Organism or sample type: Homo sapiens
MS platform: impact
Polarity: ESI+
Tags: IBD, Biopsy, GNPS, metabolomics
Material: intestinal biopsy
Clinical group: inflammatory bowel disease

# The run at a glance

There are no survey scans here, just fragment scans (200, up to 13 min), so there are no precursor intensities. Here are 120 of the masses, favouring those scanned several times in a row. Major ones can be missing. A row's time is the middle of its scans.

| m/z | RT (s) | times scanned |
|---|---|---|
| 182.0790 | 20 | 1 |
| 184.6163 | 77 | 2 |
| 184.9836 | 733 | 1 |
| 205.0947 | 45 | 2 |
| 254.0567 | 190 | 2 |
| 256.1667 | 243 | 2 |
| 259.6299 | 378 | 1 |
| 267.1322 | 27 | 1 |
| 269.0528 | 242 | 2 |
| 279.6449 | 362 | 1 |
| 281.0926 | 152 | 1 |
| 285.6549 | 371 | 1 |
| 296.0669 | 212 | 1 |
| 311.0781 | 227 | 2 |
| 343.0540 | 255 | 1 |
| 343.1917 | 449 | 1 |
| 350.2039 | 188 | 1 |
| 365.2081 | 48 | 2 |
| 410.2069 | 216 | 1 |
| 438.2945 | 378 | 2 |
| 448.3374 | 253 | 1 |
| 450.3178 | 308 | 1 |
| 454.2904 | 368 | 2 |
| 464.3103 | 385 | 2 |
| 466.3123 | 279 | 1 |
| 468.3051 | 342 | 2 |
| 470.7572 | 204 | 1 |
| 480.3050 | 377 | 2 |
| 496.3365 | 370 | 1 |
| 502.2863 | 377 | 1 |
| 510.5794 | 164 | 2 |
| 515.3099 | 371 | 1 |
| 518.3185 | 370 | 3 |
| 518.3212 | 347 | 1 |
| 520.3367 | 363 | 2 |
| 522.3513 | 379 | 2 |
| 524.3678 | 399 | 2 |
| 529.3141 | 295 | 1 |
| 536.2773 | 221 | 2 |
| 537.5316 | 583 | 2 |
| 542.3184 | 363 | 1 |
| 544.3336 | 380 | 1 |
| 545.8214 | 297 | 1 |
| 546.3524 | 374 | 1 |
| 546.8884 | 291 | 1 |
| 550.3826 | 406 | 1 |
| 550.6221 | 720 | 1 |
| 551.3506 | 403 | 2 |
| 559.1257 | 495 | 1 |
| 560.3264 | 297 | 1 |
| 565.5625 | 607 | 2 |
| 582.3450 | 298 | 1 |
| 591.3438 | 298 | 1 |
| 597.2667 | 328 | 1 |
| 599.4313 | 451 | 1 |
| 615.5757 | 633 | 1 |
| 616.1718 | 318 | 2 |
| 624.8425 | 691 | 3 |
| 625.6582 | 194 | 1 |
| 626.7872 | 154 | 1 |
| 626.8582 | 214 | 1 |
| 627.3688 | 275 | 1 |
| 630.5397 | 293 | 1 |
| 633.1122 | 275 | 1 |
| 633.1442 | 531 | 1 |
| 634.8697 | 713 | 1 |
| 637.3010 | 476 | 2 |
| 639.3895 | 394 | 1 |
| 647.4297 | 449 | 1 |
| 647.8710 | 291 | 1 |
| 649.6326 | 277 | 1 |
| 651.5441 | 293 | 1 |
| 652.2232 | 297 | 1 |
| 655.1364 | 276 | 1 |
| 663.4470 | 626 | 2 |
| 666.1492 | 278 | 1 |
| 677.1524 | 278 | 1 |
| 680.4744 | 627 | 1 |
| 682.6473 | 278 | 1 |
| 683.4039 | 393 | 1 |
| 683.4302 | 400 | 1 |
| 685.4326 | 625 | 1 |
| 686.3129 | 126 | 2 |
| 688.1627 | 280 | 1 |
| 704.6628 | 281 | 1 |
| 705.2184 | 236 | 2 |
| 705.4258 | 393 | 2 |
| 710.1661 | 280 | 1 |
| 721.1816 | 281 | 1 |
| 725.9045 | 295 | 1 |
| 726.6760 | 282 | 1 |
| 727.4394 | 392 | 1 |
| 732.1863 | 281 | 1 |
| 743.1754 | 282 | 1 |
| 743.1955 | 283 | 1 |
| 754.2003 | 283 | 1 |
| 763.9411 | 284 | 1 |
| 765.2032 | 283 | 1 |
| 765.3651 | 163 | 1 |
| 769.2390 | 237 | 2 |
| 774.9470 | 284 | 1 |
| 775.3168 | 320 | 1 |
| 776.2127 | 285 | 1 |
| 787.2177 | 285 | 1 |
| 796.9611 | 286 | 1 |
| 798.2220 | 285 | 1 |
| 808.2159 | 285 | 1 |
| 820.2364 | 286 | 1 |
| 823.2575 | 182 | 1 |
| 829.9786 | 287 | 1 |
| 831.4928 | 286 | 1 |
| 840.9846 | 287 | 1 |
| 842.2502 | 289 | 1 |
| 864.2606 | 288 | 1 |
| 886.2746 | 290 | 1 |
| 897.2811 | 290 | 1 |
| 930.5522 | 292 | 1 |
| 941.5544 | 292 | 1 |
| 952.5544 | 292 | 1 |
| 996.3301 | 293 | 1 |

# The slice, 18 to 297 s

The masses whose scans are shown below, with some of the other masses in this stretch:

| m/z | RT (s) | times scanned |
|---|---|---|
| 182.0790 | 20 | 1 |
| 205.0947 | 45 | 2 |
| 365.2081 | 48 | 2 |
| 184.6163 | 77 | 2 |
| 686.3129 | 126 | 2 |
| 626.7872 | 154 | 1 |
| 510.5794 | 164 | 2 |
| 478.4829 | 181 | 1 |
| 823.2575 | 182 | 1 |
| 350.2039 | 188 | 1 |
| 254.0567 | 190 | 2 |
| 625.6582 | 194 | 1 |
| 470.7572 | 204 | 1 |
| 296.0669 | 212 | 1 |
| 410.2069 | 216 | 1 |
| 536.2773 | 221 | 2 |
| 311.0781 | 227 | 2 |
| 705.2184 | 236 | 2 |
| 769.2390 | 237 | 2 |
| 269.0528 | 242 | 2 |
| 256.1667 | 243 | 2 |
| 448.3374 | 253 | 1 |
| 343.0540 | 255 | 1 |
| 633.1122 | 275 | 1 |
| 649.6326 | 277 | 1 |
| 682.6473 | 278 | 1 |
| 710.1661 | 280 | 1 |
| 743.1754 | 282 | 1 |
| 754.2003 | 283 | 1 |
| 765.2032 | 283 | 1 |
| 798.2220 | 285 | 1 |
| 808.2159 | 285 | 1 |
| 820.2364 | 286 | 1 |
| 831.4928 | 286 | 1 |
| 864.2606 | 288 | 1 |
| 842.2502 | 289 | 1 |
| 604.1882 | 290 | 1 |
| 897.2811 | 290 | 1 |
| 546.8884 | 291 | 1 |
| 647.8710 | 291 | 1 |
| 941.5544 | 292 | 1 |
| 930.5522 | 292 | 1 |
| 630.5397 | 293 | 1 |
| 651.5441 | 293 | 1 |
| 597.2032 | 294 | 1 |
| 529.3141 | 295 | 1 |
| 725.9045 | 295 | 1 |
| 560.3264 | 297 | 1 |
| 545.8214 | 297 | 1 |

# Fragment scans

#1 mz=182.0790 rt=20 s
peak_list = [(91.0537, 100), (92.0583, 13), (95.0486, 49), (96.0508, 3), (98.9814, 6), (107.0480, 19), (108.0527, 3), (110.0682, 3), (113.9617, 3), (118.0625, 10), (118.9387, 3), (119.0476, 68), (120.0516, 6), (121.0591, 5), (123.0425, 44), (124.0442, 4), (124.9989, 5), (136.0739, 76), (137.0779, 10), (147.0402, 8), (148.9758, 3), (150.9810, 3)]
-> Likely Tyrosine, NC(Cc1ccc(O)cc1)C(=O)O (C9H11NO3, [M+H]+). Likely class: Carboxylic acids and derivatives.
Annotated peaks: 91.0537 C7H7+ benzyl/tropylium; 95.0486 C6H7O+; 107.0480 C7H7O+ hydroxybenzyl; 119.0476 C8H7O+; 123.0425 C7H7O2+; 136.0739 C8H10NO+ tyrosine immonium
Structure candidates for C9H11NO3 [M+H]+, most likely first: Tyrosine, NC(Cc1ccc(O)cc1)C(=O)O: 0.89; none of these: 0.11

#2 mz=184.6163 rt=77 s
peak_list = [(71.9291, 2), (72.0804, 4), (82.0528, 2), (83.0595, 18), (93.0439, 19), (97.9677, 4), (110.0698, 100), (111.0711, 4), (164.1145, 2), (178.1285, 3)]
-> No annotation.

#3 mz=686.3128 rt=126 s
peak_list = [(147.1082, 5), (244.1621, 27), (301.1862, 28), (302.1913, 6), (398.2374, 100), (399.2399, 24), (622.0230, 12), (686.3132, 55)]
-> Likely formula C29H47N7O10S ([M+H]+, ion C29H48N7O10S+). Likely class: Polypeptides.
Structure candidates for C29H47N7O10S [M+H]+, most likely first: CSCCC(NC(C)=O)C(=O)NC(CC(=O)O)C(=O)N1CCCC1C(=O)NCC(=O)N1CCCC1C(=O)NC(CCCCN)C(=O)O (in silico): 0.21; none of these: 0.79

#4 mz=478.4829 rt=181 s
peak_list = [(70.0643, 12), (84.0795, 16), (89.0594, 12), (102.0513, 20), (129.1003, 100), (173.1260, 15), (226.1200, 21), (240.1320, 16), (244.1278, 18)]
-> By mass alone: 89.0594 C4H9O2+, 84.0795 C5H10N+, 70.0643 C4H8N+. Commonly read as 84.0795 (lysine or pipecolate immonium), though other structures fit.

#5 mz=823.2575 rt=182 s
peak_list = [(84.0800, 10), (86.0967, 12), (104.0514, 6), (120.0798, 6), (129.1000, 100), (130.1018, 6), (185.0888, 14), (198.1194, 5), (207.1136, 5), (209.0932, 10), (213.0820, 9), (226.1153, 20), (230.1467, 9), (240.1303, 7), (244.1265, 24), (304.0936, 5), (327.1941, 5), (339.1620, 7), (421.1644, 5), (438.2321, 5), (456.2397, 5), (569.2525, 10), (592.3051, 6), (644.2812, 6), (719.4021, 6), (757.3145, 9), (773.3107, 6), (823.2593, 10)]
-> By mass alone: 120.0798 C8H10N+, 84.0800 C5H10N+.

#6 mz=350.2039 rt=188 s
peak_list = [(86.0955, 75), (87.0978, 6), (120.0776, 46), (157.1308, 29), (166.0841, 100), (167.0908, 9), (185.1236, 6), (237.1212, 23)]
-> [M+H]+ of C18H27N3O4; probably Ile-Ala-Phe, CCC(C)C(N)C(=O)NC(C)C(=O)NC(Cc1ccccc1)C(=O)O or a near isomer.
Annotated peaks: 86.0955 C5H12N+; 166.0841 C9H12NO2+; 237.1212 C12H17N2O3+

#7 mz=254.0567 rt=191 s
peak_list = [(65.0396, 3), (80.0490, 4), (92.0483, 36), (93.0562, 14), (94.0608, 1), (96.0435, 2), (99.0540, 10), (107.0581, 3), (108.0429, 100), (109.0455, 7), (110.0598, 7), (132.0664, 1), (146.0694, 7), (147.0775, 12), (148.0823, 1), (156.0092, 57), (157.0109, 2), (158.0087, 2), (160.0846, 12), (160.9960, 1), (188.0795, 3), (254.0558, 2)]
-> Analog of Sulfamethylthiazole (Cc1csc(NS(=O)(=O)c2ccc(N)cc2)n1); mass difference -15.9772, +O -S. 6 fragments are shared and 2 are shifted. Formula C10H11N3O3S, [M+H]+. The formula is firmer than the structure.
Annotated peaks: 80.0490 C5H6N+; 92.0483 C6H6N+; 93.0562 C6H7N+•; 96.0435 C5H6NO+; 99.0540 C4H7N2O+; 108.0429 C6H6NO+; 110.0598 C6H8NO+; 156.0092 C6H6NO2S+; 188.0795 C10H10N3O+; 254.0558 C10H12N3O3S+ (precursor)

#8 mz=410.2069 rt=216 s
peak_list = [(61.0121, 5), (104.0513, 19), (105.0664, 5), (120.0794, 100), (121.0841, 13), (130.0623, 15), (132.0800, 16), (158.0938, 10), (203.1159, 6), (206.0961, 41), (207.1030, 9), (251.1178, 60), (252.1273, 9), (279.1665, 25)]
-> [M+H]+ of C20H31N3O4S; a weak lead is Met-Phe-Leu, CSCCC(N)C(=O)NC(Cc1ccccc1)C(=O)NC(CC(C)C)C(=O)O or something close to it. Likely class: Polypeptides.
Annotated peaks: 104.0513 C4H10NS+; 120.0794 C8H10N+; 132.0800 C9H10N+; 203.1159 C12H15N2O+; 207.1030 C9H19O3S+; 251.1178 C13H19N2OS+; 279.1665 C15H23N2O3+

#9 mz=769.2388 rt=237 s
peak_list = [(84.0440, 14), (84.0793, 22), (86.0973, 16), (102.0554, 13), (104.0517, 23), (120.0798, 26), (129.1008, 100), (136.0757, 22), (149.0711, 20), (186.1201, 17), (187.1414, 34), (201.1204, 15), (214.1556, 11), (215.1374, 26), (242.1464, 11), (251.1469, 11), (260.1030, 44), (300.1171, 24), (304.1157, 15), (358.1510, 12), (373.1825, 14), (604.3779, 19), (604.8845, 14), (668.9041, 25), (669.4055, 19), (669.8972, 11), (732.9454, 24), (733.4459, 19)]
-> By mass alone: 129.1008 C6H13N2O+, 120.0798 C8H10N+, 84.0793 C5H10N+, 84.0440 C4H6NO+. Commonly read as 120.0798 (phenylalanine immonium), 84.0793 (lysine or pipecolate immonium), though other structures fit.

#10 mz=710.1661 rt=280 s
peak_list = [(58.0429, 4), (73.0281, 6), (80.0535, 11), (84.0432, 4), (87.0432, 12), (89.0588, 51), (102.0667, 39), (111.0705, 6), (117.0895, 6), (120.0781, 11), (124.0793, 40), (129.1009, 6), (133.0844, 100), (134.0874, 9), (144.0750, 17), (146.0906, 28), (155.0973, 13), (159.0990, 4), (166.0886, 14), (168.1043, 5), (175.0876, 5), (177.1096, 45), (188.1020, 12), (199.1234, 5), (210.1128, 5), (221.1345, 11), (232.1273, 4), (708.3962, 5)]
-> By mass alone: 146.0906 C5H12N3O2+, 144.0750 C5H10N3O2+, 133.0844 C6H13O3+, 129.1009 C6H13N2O+, 89.0588 C4H9O2+, 87.0432 C4H7O2+, 73.0281 C3H5O2+. Commonly read as 133.0844 (polyethylene glycol unit), 89.0588 (polyethylene glycol unit), though other structures fit.

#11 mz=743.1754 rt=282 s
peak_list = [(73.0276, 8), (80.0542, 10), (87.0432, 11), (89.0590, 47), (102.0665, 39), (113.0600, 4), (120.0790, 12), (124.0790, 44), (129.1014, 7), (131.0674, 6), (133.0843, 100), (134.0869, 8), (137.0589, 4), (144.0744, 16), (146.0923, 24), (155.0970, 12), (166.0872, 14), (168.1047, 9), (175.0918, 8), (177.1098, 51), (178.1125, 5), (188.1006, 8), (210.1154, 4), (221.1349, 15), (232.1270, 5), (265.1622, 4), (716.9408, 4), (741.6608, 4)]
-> By mass alone: 129.1014 C6H13N2O+, 120.0790 C8H10N+, 89.0590 C4H9O2+, 87.0432 C4H7O2+, 73.0276 C3H5O2+. Commonly read as 89.0590 (polyethylene glycol unit), though other structures fit.

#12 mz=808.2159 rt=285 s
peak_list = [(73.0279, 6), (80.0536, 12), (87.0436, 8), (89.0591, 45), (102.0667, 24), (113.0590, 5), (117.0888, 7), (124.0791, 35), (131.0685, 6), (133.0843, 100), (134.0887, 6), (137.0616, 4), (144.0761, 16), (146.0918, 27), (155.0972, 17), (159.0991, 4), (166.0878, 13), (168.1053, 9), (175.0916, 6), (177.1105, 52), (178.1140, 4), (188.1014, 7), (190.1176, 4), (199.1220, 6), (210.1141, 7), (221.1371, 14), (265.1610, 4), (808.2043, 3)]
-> By mass alone: 133.0843 C6H13O3+, 113.0590 C6H9O2+, 89.0591 C4H9O2+, 87.0436 C4H7O2+, 73.0279 C3H5O2+. Commonly read as 133.0843 (polyethylene glycol unit), 89.0591 (polyethylene glycol unit), though other structures fit.

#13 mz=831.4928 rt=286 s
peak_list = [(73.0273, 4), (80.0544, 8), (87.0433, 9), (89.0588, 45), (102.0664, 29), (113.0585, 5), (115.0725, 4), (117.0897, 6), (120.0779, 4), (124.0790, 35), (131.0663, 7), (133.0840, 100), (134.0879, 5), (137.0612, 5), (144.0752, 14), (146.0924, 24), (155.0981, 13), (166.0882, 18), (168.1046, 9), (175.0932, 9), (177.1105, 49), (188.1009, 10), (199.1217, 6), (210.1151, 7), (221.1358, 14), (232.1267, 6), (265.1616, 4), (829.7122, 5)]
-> By mass alone: 144.0752 C5H10N3O2+, 117.0897 C6H13O2+, 89.0588 C4H9O2+, 87.0433 C4H7O2+. Commonly read as 89.0588 (polyethylene glycol unit), though other structures fit.

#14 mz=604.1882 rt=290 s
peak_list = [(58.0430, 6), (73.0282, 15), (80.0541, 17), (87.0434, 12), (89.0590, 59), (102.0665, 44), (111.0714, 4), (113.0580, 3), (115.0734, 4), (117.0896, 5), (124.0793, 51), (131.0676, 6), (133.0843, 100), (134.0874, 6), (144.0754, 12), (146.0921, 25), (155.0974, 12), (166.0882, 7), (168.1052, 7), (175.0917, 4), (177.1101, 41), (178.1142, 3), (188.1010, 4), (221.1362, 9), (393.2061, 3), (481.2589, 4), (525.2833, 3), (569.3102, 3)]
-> By mass alone: 144.0754 C5H10N3O2+, 117.0896 C6H13O2+, 89.0590 C4H9O2+, 87.0434 C4H7O2+, 73.0282 C3H5O2+. Commonly read as 89.0590 (polyethylene glycol unit), though other structures fit.

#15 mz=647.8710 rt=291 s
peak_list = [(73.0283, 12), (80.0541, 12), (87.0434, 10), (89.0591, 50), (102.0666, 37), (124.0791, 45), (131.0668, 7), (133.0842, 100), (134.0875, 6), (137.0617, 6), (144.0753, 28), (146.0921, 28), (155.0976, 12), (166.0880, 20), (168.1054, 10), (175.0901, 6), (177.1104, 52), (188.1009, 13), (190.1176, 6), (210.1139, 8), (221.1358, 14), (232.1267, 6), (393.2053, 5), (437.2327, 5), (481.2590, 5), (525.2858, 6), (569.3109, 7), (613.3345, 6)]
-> By mass alone: 144.0753 C5H10N3O2+, 89.0591 C4H9O2+, 87.0434 C4H7O2+, 73.0283 C3H5O2+. Commonly read as 89.0591 (polyethylene glycol unit), though other structures fit.

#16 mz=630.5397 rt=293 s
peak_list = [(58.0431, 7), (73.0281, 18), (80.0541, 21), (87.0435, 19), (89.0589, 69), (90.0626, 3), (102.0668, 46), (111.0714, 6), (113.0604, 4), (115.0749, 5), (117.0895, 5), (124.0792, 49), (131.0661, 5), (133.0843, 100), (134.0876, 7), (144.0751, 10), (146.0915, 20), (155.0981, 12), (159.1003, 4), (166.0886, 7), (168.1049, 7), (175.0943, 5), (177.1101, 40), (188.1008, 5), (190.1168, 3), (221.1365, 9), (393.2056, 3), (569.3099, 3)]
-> By mass alone: 144.0751 C5H10N3O2+, 89.0589 C4H9O2+, 87.0435 C4H7O2+, 73.0281 C3H5O2+. Commonly read as 89.0589 (polyethylene glycol unit), though other structures fit.

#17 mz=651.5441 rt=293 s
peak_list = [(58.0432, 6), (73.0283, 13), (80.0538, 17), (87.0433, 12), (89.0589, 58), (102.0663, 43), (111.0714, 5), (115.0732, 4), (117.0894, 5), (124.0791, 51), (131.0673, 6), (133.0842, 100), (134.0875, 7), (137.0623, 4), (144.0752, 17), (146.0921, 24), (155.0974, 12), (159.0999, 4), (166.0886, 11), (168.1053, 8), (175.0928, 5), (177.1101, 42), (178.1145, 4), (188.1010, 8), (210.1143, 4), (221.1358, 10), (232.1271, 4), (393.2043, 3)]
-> By mass alone: 144.0752 C5H10N3O2+, 89.0589 C4H9O2+, 87.0433 C4H7O2+, 73.0283 C3H5O2+. Commonly read as 89.0589 (polyethylene glycol unit), though other structures fit.

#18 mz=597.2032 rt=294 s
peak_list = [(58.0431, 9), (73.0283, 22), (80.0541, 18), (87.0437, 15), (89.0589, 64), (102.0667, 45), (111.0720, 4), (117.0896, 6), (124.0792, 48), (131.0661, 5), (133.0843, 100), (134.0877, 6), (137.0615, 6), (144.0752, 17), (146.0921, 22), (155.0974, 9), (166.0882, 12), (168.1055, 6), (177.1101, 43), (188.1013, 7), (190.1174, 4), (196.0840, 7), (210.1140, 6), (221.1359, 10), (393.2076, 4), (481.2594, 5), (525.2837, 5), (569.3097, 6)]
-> By mass alone: 144.0752 C5H10N3O2+, 117.0896 C6H13O2+, 89.0589 C4H9O2+, 87.0437 C4H7O2+, 73.0283 C3H5O2+. Commonly read as 89.0589 (polyethylene glycol unit), though other structures fit.

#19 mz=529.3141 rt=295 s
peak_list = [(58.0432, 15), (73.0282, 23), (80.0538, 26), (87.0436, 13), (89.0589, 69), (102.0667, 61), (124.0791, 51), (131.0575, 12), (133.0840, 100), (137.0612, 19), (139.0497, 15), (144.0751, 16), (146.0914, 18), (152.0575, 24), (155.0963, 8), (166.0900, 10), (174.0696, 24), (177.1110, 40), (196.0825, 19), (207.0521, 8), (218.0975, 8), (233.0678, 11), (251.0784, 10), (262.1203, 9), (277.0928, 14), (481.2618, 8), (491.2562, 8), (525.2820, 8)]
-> By mass alone: 144.0751 C5H10N3O2+, 89.0589 C4H9O2+, 87.0436 C4H7O2+, 73.0282 C3H5O2+. Commonly read as 89.0589 (polyethylene glycol unit), though other structures fit.

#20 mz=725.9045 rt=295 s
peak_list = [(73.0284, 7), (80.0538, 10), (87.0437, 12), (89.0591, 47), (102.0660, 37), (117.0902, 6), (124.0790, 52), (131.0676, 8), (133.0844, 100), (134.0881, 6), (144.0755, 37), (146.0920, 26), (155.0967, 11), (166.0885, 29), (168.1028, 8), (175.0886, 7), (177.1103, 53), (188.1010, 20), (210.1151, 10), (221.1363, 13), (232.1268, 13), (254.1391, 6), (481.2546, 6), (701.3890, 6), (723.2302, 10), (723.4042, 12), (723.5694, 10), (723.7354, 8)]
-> By mass alone: 144.0755 C5H10N3O2+, 133.0844 C6H13O3+, 117.0902 C6H13O2+, 89.0591 C4H9O2+, 87.0437 C4H7O2+. Commonly read as 133.0844 (polyethylene glycol unit), 89.0591 (polyethylene glycol unit), though other structures fit.

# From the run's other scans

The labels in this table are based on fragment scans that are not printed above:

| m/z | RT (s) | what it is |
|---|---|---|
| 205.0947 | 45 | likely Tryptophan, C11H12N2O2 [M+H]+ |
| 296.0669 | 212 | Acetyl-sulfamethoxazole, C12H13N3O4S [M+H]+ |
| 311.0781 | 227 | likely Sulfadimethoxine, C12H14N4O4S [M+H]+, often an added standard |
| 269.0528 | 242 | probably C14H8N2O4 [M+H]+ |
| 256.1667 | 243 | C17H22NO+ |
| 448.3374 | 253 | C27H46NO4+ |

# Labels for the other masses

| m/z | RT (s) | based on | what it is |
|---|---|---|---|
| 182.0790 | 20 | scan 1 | likely Tyrosine, C9H11NO3 [M+H]+ |
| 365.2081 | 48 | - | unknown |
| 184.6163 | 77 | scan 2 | unknown |
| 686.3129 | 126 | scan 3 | probably C29H47N7O10S [M+H]+ |
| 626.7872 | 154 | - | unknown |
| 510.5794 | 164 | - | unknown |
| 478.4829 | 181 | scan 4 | unknown |
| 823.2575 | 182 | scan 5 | unknown |
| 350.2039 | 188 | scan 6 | likely Ile-Ala-Phe or an isomer, C18H27N3O4 [M+H]+ |
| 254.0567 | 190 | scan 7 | probably C10H11N3O3S [M+H]+ |
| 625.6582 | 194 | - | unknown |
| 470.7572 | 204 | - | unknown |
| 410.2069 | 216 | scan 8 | tentatively Met-Phe-Leu or an isomer, C20H31N3O4S [M+H]+ |
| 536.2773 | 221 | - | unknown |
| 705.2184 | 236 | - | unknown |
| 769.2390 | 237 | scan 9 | unknown |
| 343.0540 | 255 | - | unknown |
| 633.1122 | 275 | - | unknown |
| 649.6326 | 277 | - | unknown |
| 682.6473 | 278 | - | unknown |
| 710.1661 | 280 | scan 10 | unknown |
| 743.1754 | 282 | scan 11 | unknown |
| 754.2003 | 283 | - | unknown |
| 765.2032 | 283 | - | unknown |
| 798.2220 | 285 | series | probably a PEG-type polymer or detergent, in a series 44.026 Da apart in neutral mass |
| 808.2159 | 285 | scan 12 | unknown |
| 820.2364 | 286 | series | probably a PEG-type polymer or detergent, in a series 44.026 Da apart in neutral mass |
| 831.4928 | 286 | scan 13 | unknown |
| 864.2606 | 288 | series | probably a PEG-type polymer or detergent, in a series 44.026 Da apart in neutral mass |
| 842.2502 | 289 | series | probably a PEG-type polymer or detergent, in a series 44.026 Da apart in neutral mass |
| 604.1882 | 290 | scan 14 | unknown |
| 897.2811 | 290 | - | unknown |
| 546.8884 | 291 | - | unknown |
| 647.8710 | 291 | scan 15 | unknown |
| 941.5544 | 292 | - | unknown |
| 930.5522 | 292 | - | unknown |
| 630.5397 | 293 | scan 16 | unknown |
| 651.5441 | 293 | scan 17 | unknown |
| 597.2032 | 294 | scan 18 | unknown |
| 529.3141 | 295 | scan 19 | unknown |
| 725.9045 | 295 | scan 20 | unknown |
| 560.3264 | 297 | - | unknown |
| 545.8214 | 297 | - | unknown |